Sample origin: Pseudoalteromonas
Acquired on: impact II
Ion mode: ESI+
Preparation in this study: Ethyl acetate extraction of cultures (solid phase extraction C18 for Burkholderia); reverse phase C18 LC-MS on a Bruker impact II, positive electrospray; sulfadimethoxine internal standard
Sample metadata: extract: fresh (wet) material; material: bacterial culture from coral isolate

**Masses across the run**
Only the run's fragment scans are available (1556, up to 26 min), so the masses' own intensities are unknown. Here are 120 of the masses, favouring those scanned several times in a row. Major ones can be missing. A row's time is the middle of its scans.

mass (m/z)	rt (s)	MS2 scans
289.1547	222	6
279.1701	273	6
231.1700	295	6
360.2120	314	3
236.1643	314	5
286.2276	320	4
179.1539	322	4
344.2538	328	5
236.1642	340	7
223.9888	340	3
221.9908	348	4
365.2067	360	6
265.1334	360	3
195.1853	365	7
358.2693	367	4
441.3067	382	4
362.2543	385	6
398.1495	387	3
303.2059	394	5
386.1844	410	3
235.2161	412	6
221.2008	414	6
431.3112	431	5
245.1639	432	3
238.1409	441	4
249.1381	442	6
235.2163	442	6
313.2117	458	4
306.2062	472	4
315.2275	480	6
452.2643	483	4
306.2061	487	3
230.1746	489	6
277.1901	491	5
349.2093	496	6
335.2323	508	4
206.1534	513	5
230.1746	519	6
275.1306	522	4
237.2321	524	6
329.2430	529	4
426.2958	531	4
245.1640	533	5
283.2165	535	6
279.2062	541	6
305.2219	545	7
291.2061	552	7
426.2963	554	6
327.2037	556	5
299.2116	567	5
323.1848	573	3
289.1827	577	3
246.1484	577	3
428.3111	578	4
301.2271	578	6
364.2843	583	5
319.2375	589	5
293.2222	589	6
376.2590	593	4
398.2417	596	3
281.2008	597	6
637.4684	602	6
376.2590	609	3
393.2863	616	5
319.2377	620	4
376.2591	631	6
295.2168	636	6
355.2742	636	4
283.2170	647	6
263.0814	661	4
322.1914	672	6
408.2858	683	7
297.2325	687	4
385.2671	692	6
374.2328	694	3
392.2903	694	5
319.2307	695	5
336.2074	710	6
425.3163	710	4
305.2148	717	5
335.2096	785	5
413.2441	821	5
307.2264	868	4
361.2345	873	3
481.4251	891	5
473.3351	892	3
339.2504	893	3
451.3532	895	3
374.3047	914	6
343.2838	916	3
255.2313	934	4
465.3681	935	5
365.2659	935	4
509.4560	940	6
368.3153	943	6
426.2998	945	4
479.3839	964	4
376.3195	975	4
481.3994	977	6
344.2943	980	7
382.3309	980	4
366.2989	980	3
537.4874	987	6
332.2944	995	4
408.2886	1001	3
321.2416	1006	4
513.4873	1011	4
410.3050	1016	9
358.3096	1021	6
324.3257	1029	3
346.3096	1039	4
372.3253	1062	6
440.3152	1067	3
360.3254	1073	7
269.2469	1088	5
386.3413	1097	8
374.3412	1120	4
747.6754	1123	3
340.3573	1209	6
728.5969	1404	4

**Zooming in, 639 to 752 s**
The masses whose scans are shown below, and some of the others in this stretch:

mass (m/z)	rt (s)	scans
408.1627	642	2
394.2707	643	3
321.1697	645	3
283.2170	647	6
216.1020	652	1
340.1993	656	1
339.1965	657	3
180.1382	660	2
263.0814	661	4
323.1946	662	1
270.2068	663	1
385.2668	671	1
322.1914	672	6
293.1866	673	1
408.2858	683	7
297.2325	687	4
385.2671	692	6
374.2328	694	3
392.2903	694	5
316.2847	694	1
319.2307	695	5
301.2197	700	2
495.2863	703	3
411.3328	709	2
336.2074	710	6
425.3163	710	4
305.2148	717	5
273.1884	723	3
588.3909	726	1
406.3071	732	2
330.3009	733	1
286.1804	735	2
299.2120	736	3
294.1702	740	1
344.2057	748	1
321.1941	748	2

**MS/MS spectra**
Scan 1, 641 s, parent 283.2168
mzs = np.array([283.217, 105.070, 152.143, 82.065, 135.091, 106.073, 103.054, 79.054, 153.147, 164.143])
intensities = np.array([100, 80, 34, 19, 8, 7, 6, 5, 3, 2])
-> Candidate ion formulas, none certain: C19H27N2+, score 0.51. The first would be C19H26N2 as [M+H]+. If C19H27N2+: assigned product ions: 152.143 C10H18N+, 135.091 C8H11N2+, 105.070 C8H9+, 103.054 C8H7+, 82.065 C5H8N+, 79.054 C6H7+.

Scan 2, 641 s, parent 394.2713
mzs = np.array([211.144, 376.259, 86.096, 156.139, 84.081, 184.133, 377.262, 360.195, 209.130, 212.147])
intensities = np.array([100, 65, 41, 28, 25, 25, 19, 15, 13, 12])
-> Low-mass fragments fit 156.139 C9H18NO+, 86.096 C5H12N+, 84.081 C5H10N+.

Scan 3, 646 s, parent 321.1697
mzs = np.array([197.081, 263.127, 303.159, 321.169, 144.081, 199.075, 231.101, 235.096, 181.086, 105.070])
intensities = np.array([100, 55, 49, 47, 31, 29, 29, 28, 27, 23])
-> Best formula C18H24O5 as [M+H]+; not identified further.
Peaks:
  m/z 105.070 C8H9+
  m/z 181.086 C10H13O3+
  m/z 197.081 C10H13O4+
  m/z 231.101 C14H15O3+ (C4H10O2 lost)
  m/z 235.096 C13H15O4+ (C5H10O lost)
  m/z 263.127 C15H19O4+ (C3H6O lost)
  m/z 303.159 C18H23O4+ (H2O lost)
  m/z 321.169 C18H25O5+ (precursor)

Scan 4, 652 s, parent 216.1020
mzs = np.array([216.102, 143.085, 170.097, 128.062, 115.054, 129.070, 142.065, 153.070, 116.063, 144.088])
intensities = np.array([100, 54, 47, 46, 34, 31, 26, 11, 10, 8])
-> Ion C13H14NO2+, likely [M+H]+ of C13H13NO2; structure open. Estimated probability 0.82.
Peaks:
  m/z 115.054 C9H7+
  m/z 116.063 C9H8+•
  m/z 128.062 C10H8+•
  m/z 129.070 C10H9+ (C3H5NO2 lost)
  m/z 142.065 C10H8N+ (C3H6O2 lost)
  m/z 143.085 C11H11+ (C2H3NO2 lost)
  m/z 153.070 C12H9+ (CH5NO2 lost)
  m/z 170.097 C12H12N+ (CH2O2 lost)
  m/z 216.102 C13H14NO2+ (precursor)

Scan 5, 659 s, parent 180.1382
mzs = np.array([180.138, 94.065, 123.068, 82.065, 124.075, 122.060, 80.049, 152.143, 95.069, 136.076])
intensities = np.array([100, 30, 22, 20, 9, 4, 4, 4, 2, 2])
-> Composition C11H18NO+; not identified further. Estimated probability 1.00.
Peaks:
  m/z 80.049 C5H6N+
  m/z 82.065 C5H8N+ (C6H10O lost)
  m/z 94.065 C6H8N+ (C5H10O lost)
  m/z 122.060 C7H8NO+ (C4H10 lost)
  m/z 123.068 C7H9NO+•
  m/z 124.075 C7H10NO+ (C4H8 lost)
  m/z 136.076 C8H10NO+ (C3H8 lost)
  m/z 152.143 C10H18N+ (CO lost)
  m/z 180.138 C11H18NO+ (precursor)

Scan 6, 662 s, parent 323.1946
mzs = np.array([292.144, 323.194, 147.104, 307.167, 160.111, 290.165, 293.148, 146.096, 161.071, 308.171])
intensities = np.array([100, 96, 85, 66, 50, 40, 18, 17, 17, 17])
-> Composition C20H24N3O+; not identified further. Estimated probability 0.92. Likely class: Pyrroles. What was isolated is the M+1 isotope of that ion.

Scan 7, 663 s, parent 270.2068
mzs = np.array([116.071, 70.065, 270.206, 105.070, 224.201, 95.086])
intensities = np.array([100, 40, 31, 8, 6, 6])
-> Ion C15H28NO3+, likely [M+H]+ of C15H27NO3; structure open. Estimated probability 0.78. Likely class: Carboxylic acids and derivatives.
Peaks:
  m/z 70.065 C4H8N+
  m/z 95.086 C7H11+
  m/z 105.070 C8H9+
  m/z 116.071 C5H10NO2+
  m/z 224.201 C14H26NO+ (CH2O2 lost)
  m/z 270.206 C15H28NO3+ (precursor)

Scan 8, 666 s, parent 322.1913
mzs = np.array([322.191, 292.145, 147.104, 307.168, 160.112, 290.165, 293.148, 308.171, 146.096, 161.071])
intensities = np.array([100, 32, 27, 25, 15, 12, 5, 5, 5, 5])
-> Putatively Cycloprodigiosin (C20H23N3O, [M+H]+): COC1=CC(c2ccc[nH]2)=NC1=Cc1[nH]c(C)c2c1C(C)CCC2. Compound class: Organoheterocyclic compounds / Pyrroles.
Peaks:
  m/z 146.096 C10H12N+
  m/z 147.104 C10H13N+•
  m/z 160.112 C11H14N+
  m/z 161.071 C9H9N2O+
  m/z 290.165 C19H20N3+ (CH4O lost)
  m/z 292.145 C18H18N3O+ (C2H6 lost)
  m/z 307.168 C19H21N3O+•
  m/z 322.191 C20H24N3O+ (precursor)

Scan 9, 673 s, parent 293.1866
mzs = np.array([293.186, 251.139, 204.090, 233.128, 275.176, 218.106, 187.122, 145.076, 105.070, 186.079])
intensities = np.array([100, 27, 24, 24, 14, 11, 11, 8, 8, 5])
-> Losses from the precursor: H2O to 275.176, C3H6 to 251.139. Low-mass fragments fit 145.076 C9H9N2+, 105.070 C8H9+. Candidate ion formulas, none certain: C16H25N2O3+, score 0.29.

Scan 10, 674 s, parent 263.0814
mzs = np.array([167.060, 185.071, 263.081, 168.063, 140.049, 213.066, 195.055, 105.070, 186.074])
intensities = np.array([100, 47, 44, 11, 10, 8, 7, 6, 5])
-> Composition C16H11N2O2+; not identified further. Estimated probability 1.00.
Peaks:
  m/z 140.049 C10H6N+
  m/z 167.060 C11H7N2+ (C5H4O2 lost)
  m/z 195.055 C12H7N2O+ (C4H4O lost)
  m/z 213.066 C12H9N2O2+ (C4H2 lost)
  m/z 263.081 C16H11N2O2+ (precursor)

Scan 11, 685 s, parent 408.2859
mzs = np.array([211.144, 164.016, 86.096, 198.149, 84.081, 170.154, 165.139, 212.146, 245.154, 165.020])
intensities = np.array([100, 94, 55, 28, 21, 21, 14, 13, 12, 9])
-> Low-mass fragments fit 165.139 C10H17N2+, 86.096 C5H12N+, 84.081 C5H10N+.

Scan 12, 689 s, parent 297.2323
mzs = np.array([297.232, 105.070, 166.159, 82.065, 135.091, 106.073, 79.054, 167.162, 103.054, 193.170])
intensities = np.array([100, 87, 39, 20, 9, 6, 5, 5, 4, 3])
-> Composition C20H29N2+; not identified further. Estimated probability 0.99.
Peaks:
  m/z 79.054 C6H7+
  m/z 82.065 C5H8N+
  m/z 103.054 C8H7+
  m/z 105.070 C8H9+
  m/z 135.091 C8H11N2+
  m/z 166.159 C11H20N+
  m/z 297.232 C20H29N2+ (precursor)

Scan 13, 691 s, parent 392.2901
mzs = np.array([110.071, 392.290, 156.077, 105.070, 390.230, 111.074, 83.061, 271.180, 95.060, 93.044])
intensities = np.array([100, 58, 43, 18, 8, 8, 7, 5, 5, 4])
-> Ion C22H38N3O3+, likely [M+H]+ of C22H37N3O3; structure open. Estimated probability 0.98. Likely class: Carboxylic acids and derivatives.
Peaks:
  m/z 83.061 C4H7N2+
  m/z 95.060 C5H7N2+
  m/z 105.070 C8H9+
  m/z 110.071 C5H8N3+
  m/z 156.077 C6H10N3O2+
  m/z 392.290 C22H38N3O3+ (precursor)

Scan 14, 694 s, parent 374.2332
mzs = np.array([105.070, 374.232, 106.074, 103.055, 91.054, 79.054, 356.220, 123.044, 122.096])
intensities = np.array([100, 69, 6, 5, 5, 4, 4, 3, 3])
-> Candidate ion formulas, none certain: C22H32NO4+, score 0.84. The first would be C22H31NO4 as [M+H]+. If C22H32NO4+: fragment formulas: 105.070 C8H9+, 103.055 C8H7+, 91.054 C7H7+, 79.054 C6H7+. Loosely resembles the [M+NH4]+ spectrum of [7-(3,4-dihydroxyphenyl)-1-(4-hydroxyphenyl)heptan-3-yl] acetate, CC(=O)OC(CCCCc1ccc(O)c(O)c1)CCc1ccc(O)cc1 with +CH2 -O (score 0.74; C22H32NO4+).

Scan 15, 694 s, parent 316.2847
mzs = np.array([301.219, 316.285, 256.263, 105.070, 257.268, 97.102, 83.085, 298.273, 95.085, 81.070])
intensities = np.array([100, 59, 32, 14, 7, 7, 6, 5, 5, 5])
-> Best ion formula, uncertain: C18H38NO3+. This spectrum alone may not be enough to confirm it.

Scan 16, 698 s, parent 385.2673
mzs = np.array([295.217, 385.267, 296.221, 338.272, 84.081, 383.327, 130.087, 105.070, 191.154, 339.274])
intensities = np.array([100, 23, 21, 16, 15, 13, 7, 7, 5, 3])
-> Low-mass fragments fit 130.087 C6H12NO2+, 105.070 C8H9+, 84.081 C5H10N+. Candidate ion formulas, none certain: C20H37N2O5+, score 0.15.

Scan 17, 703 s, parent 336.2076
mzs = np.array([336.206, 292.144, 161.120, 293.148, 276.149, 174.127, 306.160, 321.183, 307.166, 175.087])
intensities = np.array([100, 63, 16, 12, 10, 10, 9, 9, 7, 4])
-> Tentatively CCc1[nH]c(C=C2N=C(c3ccc[nH]3)C=C2OC)c2c1CCCC2C or a related isomer (C21H25N3O, [M+H]+). Estimated probability 0.51. Likely class: Pyrroles.
Ranked candidates for C21H25N3O [M+H]+:
  CCc1[nH]c(C=C2N=C(c3ccc[nH]3)C=C2OC)c2c1CCCC2C (0.17)
  CCC1CCCc2c(C)[nH]c(C=c3[nH]c(=C4C=CC=N4)cc3OC)c21 (in silico) (0.12)
  not listed (0.71)
Peaks:
  m/z 161.120 C11H15N+•
  m/z 174.127 C12H16N+
  m/z 175.087 C10H11N2O+
  m/z 276.149 C18H18N3+ (C3H8O lost)
  m/z 292.144 C18H18N3O+ (C3H8 lost)
  m/z 306.160 C19H20N3O+ (C2H6 lost)
  m/z 307.166 C19H21N3O+•
  m/z 321.183 C20H23N3O+•
  m/z 336.206 C21H26N3O+ (precursor)

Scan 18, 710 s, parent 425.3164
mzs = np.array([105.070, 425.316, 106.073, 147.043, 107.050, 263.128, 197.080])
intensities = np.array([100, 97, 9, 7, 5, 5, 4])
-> Composition C27H41N2O2+; not identified further. A better scan would help confirm this. Estimated probability 0.92.
Peaks:
  m/z 105.070 C8H9+
  m/z 147.043 C9H7O2+
  m/z 425.316 C27H41N2O2+ (precursor)

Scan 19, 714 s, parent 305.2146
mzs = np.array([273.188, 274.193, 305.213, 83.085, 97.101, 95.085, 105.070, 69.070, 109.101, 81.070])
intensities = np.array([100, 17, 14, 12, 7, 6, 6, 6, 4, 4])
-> Losses from the precursor: CH4O to 273.188. Candidate ion formulas, none certain: C16H33O3S+, score 0.57. The first would be C16H32O3S as [M+H]+. If C16H33O3S+: fragment formulas: 273.188 C15H29O2S+, 109.101 C8H13+, 105.070 C8H9+, 97.101 C7H13+, 95.085 C7H11+, 83.085 C6H11+, 81.070 C6H9+, 69.070 C5H9+.

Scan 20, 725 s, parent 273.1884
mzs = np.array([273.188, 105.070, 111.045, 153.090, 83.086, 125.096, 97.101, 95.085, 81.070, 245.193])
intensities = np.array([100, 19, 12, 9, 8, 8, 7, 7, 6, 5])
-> Losses from the precursor: CO to 245.193. Candidate ion formulas, none certain: C15H29O2S+, score 0.55. If C15H29O2S+: peaks explained: 245.193 C14H29OS+, 153.090 C9H13O2+, 125.096 C8H13O+, 111.045 C6H7O2+, 105.070 C8H9+, 97.101 C7H13+, 95.085 C7H11+, 83.086 C6H11+, 81.070 C6H9+.

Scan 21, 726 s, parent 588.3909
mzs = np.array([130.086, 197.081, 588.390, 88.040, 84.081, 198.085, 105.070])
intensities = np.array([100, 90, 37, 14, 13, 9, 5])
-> Low-mass fragments fit 130.086 C6H12NO2+, 105.070 C8H9+, 84.081 C5H10N+. Candidate ion formulas, none certain: C34H54NO7+, score 0.12.

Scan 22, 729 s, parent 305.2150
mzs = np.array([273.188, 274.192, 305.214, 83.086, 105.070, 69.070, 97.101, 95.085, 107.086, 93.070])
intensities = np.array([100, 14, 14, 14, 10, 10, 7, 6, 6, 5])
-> Losses from the precursor: CH4O to 273.188. Low-mass fragments fit 105.070 C8H9+, 97.101 C7H13+, 95.085 C7H11+, 93.070 C7H9+, 83.086 C6H11+, 69.070 C5H9+. Candidate ion formulas, none certain: C16H33O3S+, score 0.41.

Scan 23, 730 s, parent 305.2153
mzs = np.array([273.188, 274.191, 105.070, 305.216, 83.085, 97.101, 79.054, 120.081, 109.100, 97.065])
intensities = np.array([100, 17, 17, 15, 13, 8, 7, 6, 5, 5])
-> Losses from the precursor: CH4O to 273.188. Low-mass fragments fit 105.070 C8H9+, 97.101 C7H13+, 97.065 C6H9O+, 83.085 C6H11+, 79.054 C6H7+.

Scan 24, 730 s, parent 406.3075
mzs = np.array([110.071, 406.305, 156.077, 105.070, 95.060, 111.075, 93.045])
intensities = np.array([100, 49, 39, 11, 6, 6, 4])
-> Ion C23H40N3O3+, likely [M+H]+ of C23H39N3O3; structure open. Estimated probability 0.99. Likely class: Carboxylic acids and derivatives.
Peaks:
  m/z 93.045 C5H5N2+
  m/z 95.060 C5H7N2+
  m/z 105.070 C8H9+
  m/z 110.071 C5H8N3+
  m/z 156.077 C6H10N3O2+
  m/z 406.305 C23H40N3O3+ (precursor)

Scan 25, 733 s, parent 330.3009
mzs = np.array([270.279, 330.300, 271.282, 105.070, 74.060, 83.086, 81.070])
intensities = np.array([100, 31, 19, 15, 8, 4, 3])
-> Composition C19H40NO3+; not identified further. Estimated probability 0.99.
Peaks:
  m/z 74.060 C3H8NO+
  m/z 83.086 C6H11+
  m/z 105.070 C8H9+
  m/z 270.279 C17H36NO+ (C2H4O2 lost)
  m/z 330.300 C19H40NO3+ (precursor)

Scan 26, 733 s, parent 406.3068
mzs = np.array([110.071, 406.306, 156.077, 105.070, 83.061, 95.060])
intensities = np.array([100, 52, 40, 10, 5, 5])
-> Ion C23H40N3O3+, likely [M+H]+ of C23H39N3O3; structure open. Estimated probability 0.99. Likely class: Carboxylic acids and derivatives.
Peaks:
  m/z 83.061 C4H7N2+
  m/z 95.060 C5H7N2+
  m/z 105.070 C8H9+
  m/z 110.071 C5H8N3+
  m/z 156.077 C6H10N3O2+
  m/z 406.306 C23H40N3O3+ (precursor)

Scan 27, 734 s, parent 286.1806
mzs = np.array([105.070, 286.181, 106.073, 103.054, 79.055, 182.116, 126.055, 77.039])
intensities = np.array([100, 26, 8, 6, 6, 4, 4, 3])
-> Best ion formula, uncertain: C18H24NO2+. Estimated probability 0.73.
Peaks:
  m/z 79.055 C6H7+
  m/z 103.054 C8H7+
  m/z 105.070 C8H9+
  m/z 286.181 C18H24NO2+ (precursor)

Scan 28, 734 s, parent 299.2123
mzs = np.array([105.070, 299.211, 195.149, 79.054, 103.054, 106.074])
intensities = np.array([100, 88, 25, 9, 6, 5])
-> Low-mass fragments fit 105.070 C8H9+, 103.054 C8H7+, 79.054 C6H7+. Candidate ion formulas, none certain: C19H27N2O+, score 0.35.

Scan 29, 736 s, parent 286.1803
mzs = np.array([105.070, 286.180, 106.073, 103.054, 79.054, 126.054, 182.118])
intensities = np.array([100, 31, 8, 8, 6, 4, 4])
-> Best ion formula, uncertain: C18H24NO2+. Estimated probability 0.73.
Peaks:
  m/z 79.054 C6H7+
  m/z 103.054 C8H7+
  m/z 105.070 C8H9+
  m/z 126.054 C6H8NO2+
  m/z 286.180 C18H24NO2+ (precursor)

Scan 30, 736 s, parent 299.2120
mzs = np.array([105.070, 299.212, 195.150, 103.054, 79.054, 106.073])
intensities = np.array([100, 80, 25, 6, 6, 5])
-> Candidate ion formulas, none certain: C19H27N2O+, score 0.60. The first would be C19H26N2O as [M+H]+. If C19H27N2O+: fragments: 195.150 C11H19N2O+, 105.070 C8H9+, 103.054 C8H7+, 79.054 C6H7+.

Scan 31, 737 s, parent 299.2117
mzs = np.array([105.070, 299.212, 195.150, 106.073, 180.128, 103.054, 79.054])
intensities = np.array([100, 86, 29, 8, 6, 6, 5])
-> Low-mass fragments fit 105.070 C8H9+, 103.054 C8H7+. Candidate ion formulas, none certain: C19H27N2O+, score 0.27.

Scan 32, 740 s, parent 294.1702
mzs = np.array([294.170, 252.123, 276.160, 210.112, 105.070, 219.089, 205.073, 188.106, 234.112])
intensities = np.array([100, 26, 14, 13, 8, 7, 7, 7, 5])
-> Best ion formula, uncertain: C16H24NO4+. Estimated probability 0.70.
Peaks:
  m/z 105.070 C8H9+
  m/z 188.106 C12H14NO+
  m/z 205.073 C11H11NO3+•
  m/z 210.112 C11H16NO3+ (C5H8O lost)
  m/z 219.089 C12H13NO3+•
  m/z 234.112 C13H16NO3+ (C3H8O lost)
  m/z 252.123 C13H18NO4+ (C3H6 lost)
  m/z 294.170 C16H24NO4+ (precursor)

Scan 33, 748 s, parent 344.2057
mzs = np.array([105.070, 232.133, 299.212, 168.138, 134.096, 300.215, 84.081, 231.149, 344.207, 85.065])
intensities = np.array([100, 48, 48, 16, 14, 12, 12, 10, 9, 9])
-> Low-mass fragments fit 168.138 C10H18NO+, 134.096 C9H12N+, 105.070 C8H9+, 85.065 C5H9O+, 84.081 C5H10N+.

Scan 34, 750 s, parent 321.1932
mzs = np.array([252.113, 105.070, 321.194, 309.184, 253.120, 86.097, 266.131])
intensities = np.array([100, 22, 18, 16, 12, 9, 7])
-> Low-mass fragments fit 105.070 C8H9+, 86.097 C5H12N+.

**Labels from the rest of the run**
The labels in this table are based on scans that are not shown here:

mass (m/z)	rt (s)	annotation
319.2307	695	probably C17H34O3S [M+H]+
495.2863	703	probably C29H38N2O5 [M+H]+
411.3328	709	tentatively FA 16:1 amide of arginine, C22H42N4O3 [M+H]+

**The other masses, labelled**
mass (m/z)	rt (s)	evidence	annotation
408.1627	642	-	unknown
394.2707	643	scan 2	unknown
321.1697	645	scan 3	probably C18H24O5 [M+H]+
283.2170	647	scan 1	unknown
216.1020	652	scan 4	probably C13H13NO2 [M+H]+
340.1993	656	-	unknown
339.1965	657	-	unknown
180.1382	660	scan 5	C11H18NO+
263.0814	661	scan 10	C16H11N2O2+
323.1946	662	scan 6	perhaps an isotope peak of C20H24N3O+
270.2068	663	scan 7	probably C15H27NO3 [M+H]+
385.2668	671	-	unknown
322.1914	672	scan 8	putatively Cycloprodigiosin, C20H23N3O [M+H]+
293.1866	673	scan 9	unknown
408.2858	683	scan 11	unknown
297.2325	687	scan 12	C20H29N2+
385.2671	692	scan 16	unknown
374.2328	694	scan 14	unknown
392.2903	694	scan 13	probably C22H37N3O3 [M+H]+
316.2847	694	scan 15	tentatively C18H38NO3+
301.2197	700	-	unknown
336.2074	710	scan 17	tentatively CCc1[nH]c(C=C2N=C(c3ccc[nH]3)C=C2OC)c2c1CCCC2C or an isomer, C21H25N3O [M+H]+
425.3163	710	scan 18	probably C27H41N2O2+
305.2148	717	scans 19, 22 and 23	unknown
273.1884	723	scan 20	unknown
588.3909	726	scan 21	unknown
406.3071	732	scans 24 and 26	probably C23H39N3O3 [M+H]+
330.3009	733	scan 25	C19H40NO3+
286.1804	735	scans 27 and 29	tentatively C18H24NO2+
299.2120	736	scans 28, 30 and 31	unknown
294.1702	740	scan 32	tentatively C16H24NO4+
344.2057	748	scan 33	unknown
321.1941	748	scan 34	unknown